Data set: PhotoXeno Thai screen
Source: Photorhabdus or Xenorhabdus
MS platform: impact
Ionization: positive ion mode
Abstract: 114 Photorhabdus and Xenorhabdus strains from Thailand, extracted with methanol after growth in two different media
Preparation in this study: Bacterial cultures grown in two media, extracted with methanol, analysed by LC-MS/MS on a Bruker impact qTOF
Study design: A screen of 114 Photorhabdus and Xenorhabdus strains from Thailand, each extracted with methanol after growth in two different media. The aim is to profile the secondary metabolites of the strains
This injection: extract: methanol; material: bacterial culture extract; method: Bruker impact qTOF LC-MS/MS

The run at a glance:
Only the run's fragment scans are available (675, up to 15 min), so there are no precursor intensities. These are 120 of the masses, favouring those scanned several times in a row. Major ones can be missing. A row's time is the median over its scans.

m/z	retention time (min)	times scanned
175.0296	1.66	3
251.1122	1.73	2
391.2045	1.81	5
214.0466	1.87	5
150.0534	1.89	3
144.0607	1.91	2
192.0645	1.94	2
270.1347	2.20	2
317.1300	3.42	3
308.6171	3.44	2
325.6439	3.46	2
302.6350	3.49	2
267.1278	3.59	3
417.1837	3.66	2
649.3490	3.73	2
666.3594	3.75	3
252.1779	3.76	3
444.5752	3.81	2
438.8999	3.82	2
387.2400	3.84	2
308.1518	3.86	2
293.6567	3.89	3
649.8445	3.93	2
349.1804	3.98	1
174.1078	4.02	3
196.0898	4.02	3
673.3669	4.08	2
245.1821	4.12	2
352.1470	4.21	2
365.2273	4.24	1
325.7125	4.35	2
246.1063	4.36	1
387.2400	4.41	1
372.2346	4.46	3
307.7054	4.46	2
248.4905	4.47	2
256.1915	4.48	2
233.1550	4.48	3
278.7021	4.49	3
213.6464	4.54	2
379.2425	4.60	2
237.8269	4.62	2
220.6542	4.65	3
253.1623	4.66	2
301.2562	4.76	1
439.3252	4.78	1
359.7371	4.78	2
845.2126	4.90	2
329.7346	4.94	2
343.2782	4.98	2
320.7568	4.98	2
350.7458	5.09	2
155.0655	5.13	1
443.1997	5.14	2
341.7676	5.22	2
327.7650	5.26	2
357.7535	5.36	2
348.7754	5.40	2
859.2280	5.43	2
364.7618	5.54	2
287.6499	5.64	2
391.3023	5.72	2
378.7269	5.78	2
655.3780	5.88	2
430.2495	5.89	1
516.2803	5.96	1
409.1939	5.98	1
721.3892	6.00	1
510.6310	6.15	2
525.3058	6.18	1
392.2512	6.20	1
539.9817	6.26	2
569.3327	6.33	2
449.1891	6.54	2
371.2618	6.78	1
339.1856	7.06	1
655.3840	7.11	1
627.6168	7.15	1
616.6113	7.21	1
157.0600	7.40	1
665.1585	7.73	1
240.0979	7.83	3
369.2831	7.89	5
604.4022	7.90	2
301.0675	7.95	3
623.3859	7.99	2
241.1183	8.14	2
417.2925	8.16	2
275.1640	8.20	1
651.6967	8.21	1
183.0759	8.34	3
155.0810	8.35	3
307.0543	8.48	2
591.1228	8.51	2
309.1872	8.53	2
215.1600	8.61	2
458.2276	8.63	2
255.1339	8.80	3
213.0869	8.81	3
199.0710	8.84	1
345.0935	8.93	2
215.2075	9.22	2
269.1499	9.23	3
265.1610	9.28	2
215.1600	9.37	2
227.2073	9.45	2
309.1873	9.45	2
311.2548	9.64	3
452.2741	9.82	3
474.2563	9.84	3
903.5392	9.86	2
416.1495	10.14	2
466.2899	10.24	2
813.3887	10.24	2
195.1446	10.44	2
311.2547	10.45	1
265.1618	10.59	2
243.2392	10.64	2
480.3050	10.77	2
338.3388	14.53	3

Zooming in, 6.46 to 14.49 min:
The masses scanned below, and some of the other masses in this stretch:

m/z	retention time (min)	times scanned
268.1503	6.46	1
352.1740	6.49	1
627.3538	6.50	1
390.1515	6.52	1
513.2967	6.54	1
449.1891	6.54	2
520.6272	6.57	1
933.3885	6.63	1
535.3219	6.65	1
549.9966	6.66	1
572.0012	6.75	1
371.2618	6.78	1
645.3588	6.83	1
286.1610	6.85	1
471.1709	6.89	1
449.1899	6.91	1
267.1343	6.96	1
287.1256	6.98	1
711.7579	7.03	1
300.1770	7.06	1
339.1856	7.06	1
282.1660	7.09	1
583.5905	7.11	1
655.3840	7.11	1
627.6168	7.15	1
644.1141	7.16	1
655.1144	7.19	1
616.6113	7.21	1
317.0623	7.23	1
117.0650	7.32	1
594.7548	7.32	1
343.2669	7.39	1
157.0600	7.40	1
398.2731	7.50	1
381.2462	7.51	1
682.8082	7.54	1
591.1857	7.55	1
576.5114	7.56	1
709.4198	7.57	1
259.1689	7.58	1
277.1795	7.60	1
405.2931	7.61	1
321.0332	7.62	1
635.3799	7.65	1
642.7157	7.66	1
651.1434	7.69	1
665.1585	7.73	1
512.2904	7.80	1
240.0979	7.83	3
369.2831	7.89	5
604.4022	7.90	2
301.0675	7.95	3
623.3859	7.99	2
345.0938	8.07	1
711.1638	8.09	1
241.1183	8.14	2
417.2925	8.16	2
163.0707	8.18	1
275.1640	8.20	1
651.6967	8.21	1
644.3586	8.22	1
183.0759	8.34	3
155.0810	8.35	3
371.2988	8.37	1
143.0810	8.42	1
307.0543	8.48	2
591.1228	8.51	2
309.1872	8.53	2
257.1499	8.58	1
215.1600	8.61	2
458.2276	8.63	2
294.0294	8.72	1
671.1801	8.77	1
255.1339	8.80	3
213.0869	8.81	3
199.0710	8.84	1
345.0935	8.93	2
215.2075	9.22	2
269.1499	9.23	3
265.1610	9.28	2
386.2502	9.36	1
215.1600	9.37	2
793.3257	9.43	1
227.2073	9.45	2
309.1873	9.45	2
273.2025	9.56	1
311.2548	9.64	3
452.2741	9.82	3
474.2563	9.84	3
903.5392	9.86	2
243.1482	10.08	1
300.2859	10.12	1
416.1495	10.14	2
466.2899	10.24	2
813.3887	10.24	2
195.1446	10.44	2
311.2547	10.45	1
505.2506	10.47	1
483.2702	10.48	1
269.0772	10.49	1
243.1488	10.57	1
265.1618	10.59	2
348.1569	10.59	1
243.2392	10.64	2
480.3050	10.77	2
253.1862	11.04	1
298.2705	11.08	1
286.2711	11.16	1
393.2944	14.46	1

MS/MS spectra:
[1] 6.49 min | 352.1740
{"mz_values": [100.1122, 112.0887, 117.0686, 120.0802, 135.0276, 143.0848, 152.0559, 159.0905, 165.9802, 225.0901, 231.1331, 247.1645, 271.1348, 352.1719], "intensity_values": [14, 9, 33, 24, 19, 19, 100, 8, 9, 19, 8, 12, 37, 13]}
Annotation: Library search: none. No confident formula. By mass alone: 100.1122 C6H14N+.

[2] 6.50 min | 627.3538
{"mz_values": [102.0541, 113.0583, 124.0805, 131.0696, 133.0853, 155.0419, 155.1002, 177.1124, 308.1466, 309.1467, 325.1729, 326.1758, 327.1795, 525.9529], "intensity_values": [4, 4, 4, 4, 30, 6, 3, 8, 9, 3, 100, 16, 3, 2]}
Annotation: Ion formula C28H52N4NaO10+; adduct and structure open. Likely class: Carboxylic acids and derivatives.

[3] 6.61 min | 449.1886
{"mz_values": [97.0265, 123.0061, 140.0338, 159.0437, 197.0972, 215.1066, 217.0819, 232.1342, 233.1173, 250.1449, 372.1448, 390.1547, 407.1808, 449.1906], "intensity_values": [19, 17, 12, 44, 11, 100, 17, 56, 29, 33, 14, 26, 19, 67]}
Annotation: Tentatively CC(=O)NC1CC(=O)OC1C(O)C(=O)NC(CC(C)C)C1Cc2cccc(O)c2C(=O)O1 or a related isomer (C22H28N2O8, [M+H]+).
Ranked candidates for C22H28N2O8 [M+H]+: CC(=O)NC1CC(=O)OC1C(O)C(=O)NC(CC(C)C)C1Cc2cccc(O)c2C(=O)O1: 42%; not listed: 58%

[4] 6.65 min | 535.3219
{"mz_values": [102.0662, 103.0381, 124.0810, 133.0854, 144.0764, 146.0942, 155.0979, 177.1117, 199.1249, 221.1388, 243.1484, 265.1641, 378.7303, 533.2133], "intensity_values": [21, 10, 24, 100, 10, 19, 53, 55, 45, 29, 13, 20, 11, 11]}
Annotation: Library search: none. No confident formula. By mass alone: 103.0381 C4H7O3+.

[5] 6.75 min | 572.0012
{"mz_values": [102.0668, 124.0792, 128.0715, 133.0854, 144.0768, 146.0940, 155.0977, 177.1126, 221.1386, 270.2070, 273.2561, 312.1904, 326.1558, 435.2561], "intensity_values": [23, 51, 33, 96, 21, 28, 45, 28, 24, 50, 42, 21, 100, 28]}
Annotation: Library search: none. No confident formula. By mass alone: 128.0715 C6H10NO2+.

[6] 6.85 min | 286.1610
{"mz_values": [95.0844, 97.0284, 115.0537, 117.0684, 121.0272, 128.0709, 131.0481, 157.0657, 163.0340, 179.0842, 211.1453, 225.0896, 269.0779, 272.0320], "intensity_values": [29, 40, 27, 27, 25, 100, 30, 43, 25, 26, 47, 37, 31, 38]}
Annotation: Tentative composition C14H24NO5+. This scan alone may not settle the call. Some main peaks are unassigned, so the spectrum may be mixed.

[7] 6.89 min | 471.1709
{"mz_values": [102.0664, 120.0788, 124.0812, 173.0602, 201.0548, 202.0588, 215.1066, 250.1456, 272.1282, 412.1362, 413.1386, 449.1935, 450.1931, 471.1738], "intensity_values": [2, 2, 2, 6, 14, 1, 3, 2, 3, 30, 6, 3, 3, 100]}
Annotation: Tentatively CC(=O)NC1CC(=O)OC1C(O)C(=O)NC(CC(C)C)C1Cc2cccc(O)c2C(=O)O1 (C22H28N2O8, [M+Na]+).
Ranked candidates for C22H28N2O8 [M+Na]+: CC(=O)NC1CC(=O)OC1C(O)C(=O)NC(CC(C)C)C1Cc2cccc(O)c2C(=O)O1: 62%; not listed: 38%

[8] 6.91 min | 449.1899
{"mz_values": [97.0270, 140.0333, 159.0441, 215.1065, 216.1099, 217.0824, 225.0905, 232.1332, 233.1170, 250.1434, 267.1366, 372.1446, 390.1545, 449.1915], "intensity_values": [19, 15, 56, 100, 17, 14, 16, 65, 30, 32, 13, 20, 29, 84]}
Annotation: Comes out with scan 7, and the two masses fit one molecule, C22H28N2O8, as [M+Na]+ there and [M+H]+ here. Tentatively CC(=O)NC1CC(=O)OC1C(O)C(=O)NC(CC(C)C)C1Cc2cccc(O)c2C(=O)O1 or a related isomer (C22H28N2O8, [M+H]+).
Ranked candidates for C22H28N2O8 [M+H]+: CC(=O)NC1CC(=O)OC1C(O)C(=O)NC(CC(C)C)C1Cc2cccc(O)c2C(=O)O1: 42%; not listed: 58%

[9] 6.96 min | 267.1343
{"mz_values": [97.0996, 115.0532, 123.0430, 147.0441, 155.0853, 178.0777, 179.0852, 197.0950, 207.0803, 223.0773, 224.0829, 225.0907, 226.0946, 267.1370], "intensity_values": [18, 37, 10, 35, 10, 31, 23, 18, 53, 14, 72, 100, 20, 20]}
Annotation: Probably not a sample metabolite as such: calcium adduct ion, CaC15H24Na+.

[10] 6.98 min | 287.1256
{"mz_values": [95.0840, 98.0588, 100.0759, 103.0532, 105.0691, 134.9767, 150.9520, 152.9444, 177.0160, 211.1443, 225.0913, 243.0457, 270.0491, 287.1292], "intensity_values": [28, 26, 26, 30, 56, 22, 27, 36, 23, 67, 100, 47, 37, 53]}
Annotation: Tentative composition C17H19O4+. Some main peaks are unassigned, so the spectrum may be mixed.

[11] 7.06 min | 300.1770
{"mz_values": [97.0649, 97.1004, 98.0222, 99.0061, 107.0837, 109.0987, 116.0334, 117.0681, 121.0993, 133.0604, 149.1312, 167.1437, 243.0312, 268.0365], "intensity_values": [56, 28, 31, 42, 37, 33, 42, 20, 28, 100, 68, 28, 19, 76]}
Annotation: Tentative composition C15H26NO5+. This scan alone may not settle the call.

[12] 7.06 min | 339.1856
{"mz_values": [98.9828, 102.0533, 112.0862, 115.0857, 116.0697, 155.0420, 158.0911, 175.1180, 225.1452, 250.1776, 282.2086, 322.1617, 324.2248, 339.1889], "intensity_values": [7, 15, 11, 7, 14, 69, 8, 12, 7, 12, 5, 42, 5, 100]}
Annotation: C15H28N2NaO5+; most likely C15H28N2O5 as [M+Na]+. No structure assigned.
Ranked candidates for C15H28N2O5 [M+Na]+: 3-hydroxyundecanoyl asparagine, CCCCCCCCC(O)CC(=O)NC(CC(N)=O)C(=O)O (in silico): 13%; not listed: 87%

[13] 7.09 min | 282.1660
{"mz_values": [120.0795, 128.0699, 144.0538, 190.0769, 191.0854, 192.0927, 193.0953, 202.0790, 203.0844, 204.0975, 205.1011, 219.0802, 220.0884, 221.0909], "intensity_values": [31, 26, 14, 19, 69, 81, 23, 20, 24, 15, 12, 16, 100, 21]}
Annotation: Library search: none. No confident formula.

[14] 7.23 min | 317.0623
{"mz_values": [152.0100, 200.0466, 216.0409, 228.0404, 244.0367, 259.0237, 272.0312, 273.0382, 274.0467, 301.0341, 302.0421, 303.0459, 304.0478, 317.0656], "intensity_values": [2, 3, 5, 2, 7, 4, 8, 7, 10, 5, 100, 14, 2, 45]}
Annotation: Probably not a sample metabolite as such: iron adduct ion, FeC12H21O6+.

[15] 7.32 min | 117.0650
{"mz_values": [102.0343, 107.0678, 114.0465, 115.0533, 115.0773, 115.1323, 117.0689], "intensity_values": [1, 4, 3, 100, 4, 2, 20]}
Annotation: Tentative composition C4H9N2O2+. Some main peaks are unassigned, so the spectrum may be mixed.

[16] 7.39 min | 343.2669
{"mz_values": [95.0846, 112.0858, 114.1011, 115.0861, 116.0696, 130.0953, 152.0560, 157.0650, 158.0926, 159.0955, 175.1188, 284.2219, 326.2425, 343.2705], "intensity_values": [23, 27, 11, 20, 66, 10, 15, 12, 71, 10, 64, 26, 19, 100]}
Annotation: Level 3: related to FA 12:1 amide of arginine, with -C (-12.0000 Da). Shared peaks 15, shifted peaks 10. Formula C17H34N4O3, [M+H]+. The formula is firmer than the structure.

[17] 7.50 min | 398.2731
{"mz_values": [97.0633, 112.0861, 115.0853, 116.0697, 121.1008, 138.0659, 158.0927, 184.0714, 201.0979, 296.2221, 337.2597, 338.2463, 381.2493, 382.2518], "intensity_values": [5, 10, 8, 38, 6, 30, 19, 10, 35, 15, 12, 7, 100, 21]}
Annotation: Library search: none. Candidate ion formulas, none certain: C19H36N5O4+, score 0.59; C22H37N3NaO2+, score 0.11. If right, neutral C19H35N5O4, [M+H]+. Losses from the precursor: NH3 to 381.2493. By mass alone: 116.0697 C5H10NO2+, 115.0853 C5H11N2O+.

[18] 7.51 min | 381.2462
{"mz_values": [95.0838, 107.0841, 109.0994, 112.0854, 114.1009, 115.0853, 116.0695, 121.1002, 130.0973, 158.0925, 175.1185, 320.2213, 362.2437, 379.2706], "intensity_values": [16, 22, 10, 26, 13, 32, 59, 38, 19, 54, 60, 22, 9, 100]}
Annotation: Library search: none. No confident formula. By mass alone: 116.0695 C5H10NO2+, 115.0853 C5H11N2O+.

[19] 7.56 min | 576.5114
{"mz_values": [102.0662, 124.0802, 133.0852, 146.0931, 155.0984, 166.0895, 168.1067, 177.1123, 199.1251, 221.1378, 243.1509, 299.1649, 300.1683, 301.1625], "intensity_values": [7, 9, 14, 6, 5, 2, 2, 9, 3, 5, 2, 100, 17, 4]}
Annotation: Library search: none. Candidate ion formulas, none certain: C33H70NO6+, score 0.12.

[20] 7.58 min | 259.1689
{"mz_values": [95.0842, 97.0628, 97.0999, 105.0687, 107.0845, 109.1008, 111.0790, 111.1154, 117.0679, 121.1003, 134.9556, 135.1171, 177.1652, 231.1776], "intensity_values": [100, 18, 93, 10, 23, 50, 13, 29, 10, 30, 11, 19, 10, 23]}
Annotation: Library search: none. Candidate ion formulas, none certain: C17H23O2+, score 0.64. By mass alone: 135.1171 C10H15+, 111.1154 C8H15+, 97.0999 C7H13+.

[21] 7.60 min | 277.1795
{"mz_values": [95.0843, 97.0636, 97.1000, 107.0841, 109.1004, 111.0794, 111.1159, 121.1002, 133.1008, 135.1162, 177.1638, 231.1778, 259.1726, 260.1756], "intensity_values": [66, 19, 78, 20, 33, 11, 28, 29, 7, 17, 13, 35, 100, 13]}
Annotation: C14H29O3S+; most likely C14H28O3S as [M+H]+. No structure assigned.

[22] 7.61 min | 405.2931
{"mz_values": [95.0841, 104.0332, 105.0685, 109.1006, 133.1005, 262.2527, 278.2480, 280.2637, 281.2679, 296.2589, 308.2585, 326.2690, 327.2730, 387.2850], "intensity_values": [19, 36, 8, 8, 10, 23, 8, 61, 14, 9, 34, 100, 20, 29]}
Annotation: C20H41N2O6+; most likely C20H40N2O6 as [M+H]+. No structure assigned.

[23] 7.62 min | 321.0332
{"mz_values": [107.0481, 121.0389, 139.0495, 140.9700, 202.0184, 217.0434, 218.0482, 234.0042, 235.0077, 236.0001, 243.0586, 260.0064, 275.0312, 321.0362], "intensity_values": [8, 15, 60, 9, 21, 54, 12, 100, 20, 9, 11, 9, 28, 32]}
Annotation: C14H13N2O3S2+; most likely C14H12N2O3S2 as [M+H]+. No structure assigned.
Ranked candidates for C14H12N2O3S2 [M+H]+: COc1ccccc1-c1nc(C2=NC(C(=O)O)CS2)cs1 (in silico): 13%; not listed: 87%

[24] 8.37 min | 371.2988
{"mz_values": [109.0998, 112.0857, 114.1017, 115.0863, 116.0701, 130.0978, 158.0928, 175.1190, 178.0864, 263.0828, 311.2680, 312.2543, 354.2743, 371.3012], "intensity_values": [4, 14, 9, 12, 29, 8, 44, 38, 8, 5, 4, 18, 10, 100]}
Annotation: C19H39N4O3+; most likely C19H38N4O3 as [M+H]+. No structure assigned. Likely class: Carboxylic acids and derivatives.

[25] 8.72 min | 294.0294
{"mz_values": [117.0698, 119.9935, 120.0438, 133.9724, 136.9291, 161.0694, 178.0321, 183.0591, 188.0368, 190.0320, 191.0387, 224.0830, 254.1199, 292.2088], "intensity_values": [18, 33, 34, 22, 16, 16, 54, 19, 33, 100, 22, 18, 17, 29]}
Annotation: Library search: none. No confident formula.

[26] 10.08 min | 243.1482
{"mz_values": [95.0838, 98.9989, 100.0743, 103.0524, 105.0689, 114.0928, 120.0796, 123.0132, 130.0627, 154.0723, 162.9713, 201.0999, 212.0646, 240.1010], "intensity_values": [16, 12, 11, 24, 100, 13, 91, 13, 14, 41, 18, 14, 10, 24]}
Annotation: Tentative composition C15H19N2O+.

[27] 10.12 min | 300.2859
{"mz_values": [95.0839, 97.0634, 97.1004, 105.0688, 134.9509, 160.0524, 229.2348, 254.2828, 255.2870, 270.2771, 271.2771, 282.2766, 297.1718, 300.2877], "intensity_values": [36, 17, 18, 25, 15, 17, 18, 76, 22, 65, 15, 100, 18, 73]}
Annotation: Ion formula C18H38NO2+; adduct and structure open.

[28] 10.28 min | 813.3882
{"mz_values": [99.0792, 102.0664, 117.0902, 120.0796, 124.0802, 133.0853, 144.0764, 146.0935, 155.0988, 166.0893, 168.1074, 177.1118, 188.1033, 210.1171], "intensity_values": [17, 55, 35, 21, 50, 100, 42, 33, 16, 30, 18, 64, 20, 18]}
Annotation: Tentative composition C47H53N6O7+.

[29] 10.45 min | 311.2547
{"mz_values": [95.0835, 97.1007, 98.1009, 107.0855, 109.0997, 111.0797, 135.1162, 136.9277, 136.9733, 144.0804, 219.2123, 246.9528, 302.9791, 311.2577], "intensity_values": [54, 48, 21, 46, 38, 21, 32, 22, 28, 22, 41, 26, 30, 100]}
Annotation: Tentative composition C19H35O3+. Some main peaks are unassigned, so the spectrum may be mixed.

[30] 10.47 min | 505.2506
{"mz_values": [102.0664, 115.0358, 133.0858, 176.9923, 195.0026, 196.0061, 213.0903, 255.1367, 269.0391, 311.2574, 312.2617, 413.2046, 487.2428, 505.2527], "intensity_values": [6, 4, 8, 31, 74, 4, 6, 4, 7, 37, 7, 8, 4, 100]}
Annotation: Lipid LPG 16:1 (C22H43O9P, [M+Na]+); chains and positions are not fixed.

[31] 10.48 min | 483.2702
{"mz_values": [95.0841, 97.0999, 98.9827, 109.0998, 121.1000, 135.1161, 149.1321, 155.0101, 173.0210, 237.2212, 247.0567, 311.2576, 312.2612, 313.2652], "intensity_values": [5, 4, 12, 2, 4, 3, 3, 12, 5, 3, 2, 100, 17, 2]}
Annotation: Elutes with scan 30, and together they fit one molecule, C22H43O9P, as [M+Na]+ there and [M+H]+ here. Tentatively the lipid LPG 16:1 (C22H43O9P, [M+H]+).

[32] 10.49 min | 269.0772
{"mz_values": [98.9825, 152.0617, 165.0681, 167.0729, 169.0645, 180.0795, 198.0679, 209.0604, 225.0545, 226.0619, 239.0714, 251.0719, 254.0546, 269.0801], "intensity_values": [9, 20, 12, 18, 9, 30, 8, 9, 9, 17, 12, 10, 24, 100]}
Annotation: Tentative composition C16H13O4+.

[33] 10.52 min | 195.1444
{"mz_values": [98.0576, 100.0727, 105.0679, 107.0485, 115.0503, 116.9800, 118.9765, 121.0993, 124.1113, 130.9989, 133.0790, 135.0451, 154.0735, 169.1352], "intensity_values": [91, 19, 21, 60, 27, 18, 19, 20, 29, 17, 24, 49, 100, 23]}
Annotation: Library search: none. No confident formula.

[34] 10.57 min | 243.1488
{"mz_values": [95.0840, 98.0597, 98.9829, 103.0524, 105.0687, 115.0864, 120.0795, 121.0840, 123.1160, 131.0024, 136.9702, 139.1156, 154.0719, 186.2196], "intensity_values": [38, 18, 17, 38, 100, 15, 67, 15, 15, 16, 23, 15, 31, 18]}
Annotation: Tentative composition C15H19N2O+.

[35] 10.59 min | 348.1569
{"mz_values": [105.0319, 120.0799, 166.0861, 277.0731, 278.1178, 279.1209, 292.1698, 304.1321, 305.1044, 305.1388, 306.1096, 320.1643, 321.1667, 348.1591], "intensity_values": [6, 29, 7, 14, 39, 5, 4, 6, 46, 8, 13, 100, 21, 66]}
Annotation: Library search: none. Candidate ion formulas, none certain: C22H22NO3+, score 0.75. Losses from the precursor: CO to 320.1643.

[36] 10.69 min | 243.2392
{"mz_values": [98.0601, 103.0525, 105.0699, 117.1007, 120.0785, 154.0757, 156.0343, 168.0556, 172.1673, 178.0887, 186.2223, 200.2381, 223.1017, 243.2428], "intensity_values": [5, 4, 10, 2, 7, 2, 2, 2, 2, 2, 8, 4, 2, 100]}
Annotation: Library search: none. Candidate ion formulas, none certain: C14H31N2O+, score 0.15. By mass alone: 117.1007 C5H13N2O+.

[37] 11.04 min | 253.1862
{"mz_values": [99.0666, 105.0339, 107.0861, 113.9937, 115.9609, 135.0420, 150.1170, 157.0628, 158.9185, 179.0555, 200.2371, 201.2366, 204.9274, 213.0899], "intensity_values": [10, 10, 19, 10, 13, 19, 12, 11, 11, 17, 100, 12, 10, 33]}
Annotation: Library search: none. No confident formula.

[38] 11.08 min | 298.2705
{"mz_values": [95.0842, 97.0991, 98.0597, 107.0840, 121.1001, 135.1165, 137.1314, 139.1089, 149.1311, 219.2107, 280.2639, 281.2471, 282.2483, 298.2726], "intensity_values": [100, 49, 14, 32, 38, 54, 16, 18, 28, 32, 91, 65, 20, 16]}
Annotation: Tentatively the lipid NAE 16:1 (C18H35NO2, [M+H]+).

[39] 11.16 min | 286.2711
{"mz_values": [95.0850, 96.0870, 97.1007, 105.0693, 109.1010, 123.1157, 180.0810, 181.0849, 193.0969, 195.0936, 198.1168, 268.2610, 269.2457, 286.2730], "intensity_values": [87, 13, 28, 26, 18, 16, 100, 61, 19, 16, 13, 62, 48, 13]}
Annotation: Tentative composition C17H36NO2+.

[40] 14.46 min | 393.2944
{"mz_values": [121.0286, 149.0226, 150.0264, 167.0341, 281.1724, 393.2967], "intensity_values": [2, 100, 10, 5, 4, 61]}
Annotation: C22H42NaO4+; most likely C22H42O4 as [M+Na]+. No structure assigned.

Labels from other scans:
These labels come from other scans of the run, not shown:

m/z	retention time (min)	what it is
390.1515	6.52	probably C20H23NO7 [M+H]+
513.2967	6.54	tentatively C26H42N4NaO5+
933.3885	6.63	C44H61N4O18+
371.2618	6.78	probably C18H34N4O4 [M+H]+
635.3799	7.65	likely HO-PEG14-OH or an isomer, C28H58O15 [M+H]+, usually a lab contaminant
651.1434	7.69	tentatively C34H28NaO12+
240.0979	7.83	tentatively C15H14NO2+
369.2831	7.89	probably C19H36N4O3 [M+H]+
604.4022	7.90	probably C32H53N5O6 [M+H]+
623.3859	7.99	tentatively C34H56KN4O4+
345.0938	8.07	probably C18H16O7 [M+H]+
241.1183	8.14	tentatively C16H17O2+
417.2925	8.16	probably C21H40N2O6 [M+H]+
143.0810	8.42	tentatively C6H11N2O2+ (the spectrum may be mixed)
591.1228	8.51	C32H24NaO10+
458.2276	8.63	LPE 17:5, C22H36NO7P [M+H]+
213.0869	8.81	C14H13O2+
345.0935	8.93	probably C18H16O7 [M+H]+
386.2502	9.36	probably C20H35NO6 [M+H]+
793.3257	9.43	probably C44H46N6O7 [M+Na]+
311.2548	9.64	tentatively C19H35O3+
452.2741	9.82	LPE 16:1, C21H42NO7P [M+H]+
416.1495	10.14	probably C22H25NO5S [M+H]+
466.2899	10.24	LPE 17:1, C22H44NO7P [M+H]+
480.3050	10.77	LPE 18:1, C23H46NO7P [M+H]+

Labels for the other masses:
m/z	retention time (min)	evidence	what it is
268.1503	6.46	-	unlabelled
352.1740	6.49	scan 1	unlabelled
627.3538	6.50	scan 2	C28H52N4NaO10+
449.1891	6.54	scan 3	tentatively CC(=O)NC1CC(=O)OC1C(O)C(=O)NC(CC(C)C)C1Cc2cccc(O)c2C(=O)O1 or an isomer, C22H28N2O8 [M+H]+
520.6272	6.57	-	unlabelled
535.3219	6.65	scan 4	unlabelled
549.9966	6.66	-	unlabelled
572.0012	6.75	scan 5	unlabelled
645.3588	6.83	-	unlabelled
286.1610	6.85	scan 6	tentatively C14H24NO5+ (the spectrum may be mixed)
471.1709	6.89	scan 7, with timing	probably [M+Na]+ of the molecule that gives 449.1899 (C22H28N2O8)
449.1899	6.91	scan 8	tentatively CC(=O)NC1CC(=O)OC1C(O)C(=O)NC(CC(C)C)C1Cc2cccc(O)c2C(=O)O1 or an isomer, C22H28N2O8 [M+H]+
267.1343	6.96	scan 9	probably a calcium adduct ion
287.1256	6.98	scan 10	tentatively C17H19O4+ (the spectrum may be mixed)
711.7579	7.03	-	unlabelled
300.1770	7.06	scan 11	tentatively C15H26NO5+
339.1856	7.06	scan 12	probably C15H28N2O5 [M+Na]+
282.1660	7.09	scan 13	unlabelled
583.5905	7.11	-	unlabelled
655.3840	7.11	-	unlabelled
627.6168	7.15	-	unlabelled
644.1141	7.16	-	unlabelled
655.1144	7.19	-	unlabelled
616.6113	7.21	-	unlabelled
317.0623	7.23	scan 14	probably an iron adduct ion
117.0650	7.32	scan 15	tentatively C4H9N2O2+ (the spectrum may be mixed)
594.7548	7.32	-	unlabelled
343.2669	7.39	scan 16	probably C17H34N4O3 [M+H]+
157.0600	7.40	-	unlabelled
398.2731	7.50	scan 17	unlabelled
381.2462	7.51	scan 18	unlabelled
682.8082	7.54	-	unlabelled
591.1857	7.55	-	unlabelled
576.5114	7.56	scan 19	unlabelled
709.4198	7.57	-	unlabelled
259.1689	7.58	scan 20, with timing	probably [M+H-H2O]+ of the molecule that gives 277.1795 (C14H28O3S)
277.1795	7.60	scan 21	probably C14H28O3S [M+H]+
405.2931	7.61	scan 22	probably C20H40N2O6 [M+H]+
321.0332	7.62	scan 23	probably C14H12N2O3S2 [M+H]+
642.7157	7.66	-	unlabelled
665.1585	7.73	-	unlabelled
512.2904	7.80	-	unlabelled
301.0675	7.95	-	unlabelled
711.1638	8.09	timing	probably [2M+Na]+ of the molecule that gives 345.0938 (C18H16O7)
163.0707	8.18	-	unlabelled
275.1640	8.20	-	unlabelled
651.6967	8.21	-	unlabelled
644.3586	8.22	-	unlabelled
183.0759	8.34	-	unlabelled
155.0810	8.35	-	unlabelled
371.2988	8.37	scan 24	probably C19H38N4O3 [M+H]+
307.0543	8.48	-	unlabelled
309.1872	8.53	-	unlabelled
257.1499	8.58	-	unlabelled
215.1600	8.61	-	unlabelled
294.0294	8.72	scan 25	unlabelled
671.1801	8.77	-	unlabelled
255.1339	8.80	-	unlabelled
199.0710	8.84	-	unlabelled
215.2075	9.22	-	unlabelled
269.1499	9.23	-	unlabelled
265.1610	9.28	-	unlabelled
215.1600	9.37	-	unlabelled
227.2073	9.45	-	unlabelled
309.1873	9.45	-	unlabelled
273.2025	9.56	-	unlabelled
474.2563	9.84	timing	probably [M+Na]+ of the molecule that gives 452.2741 (LPE 16:1)
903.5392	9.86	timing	probably [2M+H]+ of the molecule that gives 452.2741 (LPE 16:1)
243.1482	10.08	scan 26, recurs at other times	tentatively C15H19N2O+ (perhaps background, or a peak's tail)
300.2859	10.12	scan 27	C18H38NO2+
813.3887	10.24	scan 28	tentatively C47H53N6O7+
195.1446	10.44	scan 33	unlabelled
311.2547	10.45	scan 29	tentatively C19H35O3+ (the spectrum may be mixed)
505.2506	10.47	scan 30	LPG 16:1, C22H43O9P [M+Na]+
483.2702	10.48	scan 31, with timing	probably [M+H]+ of the molecule that gives 505.2506 (LPG 16:1)
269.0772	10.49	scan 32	tentatively C16H13O4+
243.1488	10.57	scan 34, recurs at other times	tentatively C15H19N2O+ (perhaps background, or a peak's tail)
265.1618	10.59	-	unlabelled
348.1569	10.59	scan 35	unlabelled
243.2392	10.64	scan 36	unlabelled
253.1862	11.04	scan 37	unlabelled
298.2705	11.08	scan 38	tentatively NAE 16:1, C18H35NO2 [M+H]+
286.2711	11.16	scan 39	tentatively C17H36NO2+
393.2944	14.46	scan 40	probably C22H42O4 [M+Na]+

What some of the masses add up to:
- At 6.91 min, 2 masses probably come from one molecule, tentatively CC(=O)NC1CC(=O)OC1C(O)C(=O)NC(CC(C)C)C1Cc2cccc(O)c2C(=O)O1 or an isomer (C22H28N2O8): 449.1899 [M+H]+ and 471.1709 [M+Na]+.
- At 7.60 min, 2 masses probably come from one molecule, C14H28O3S: 277.1795 [M+H]+ and 259.1689 [M+H-H2O]+.
- At 8.07 min, 2 masses probably come from one molecule, C18H16O7: 345.0938 [M+H]+ and 711.1638 [2M+Na]+.
- At 9.82 min, 3 masses probably come from one molecule, LPE 16:1 (C21H42NO7P): 452.2741 [M+H]+, 474.2563 [M+Na]+ and 903.5392 [2M+H]+.
- At 10.47 min, 2 masses probably come from one molecule, LPG 16:1 (C22H43O9P): 505.2506 [M+Na]+ and 483.2702 [M+H]+.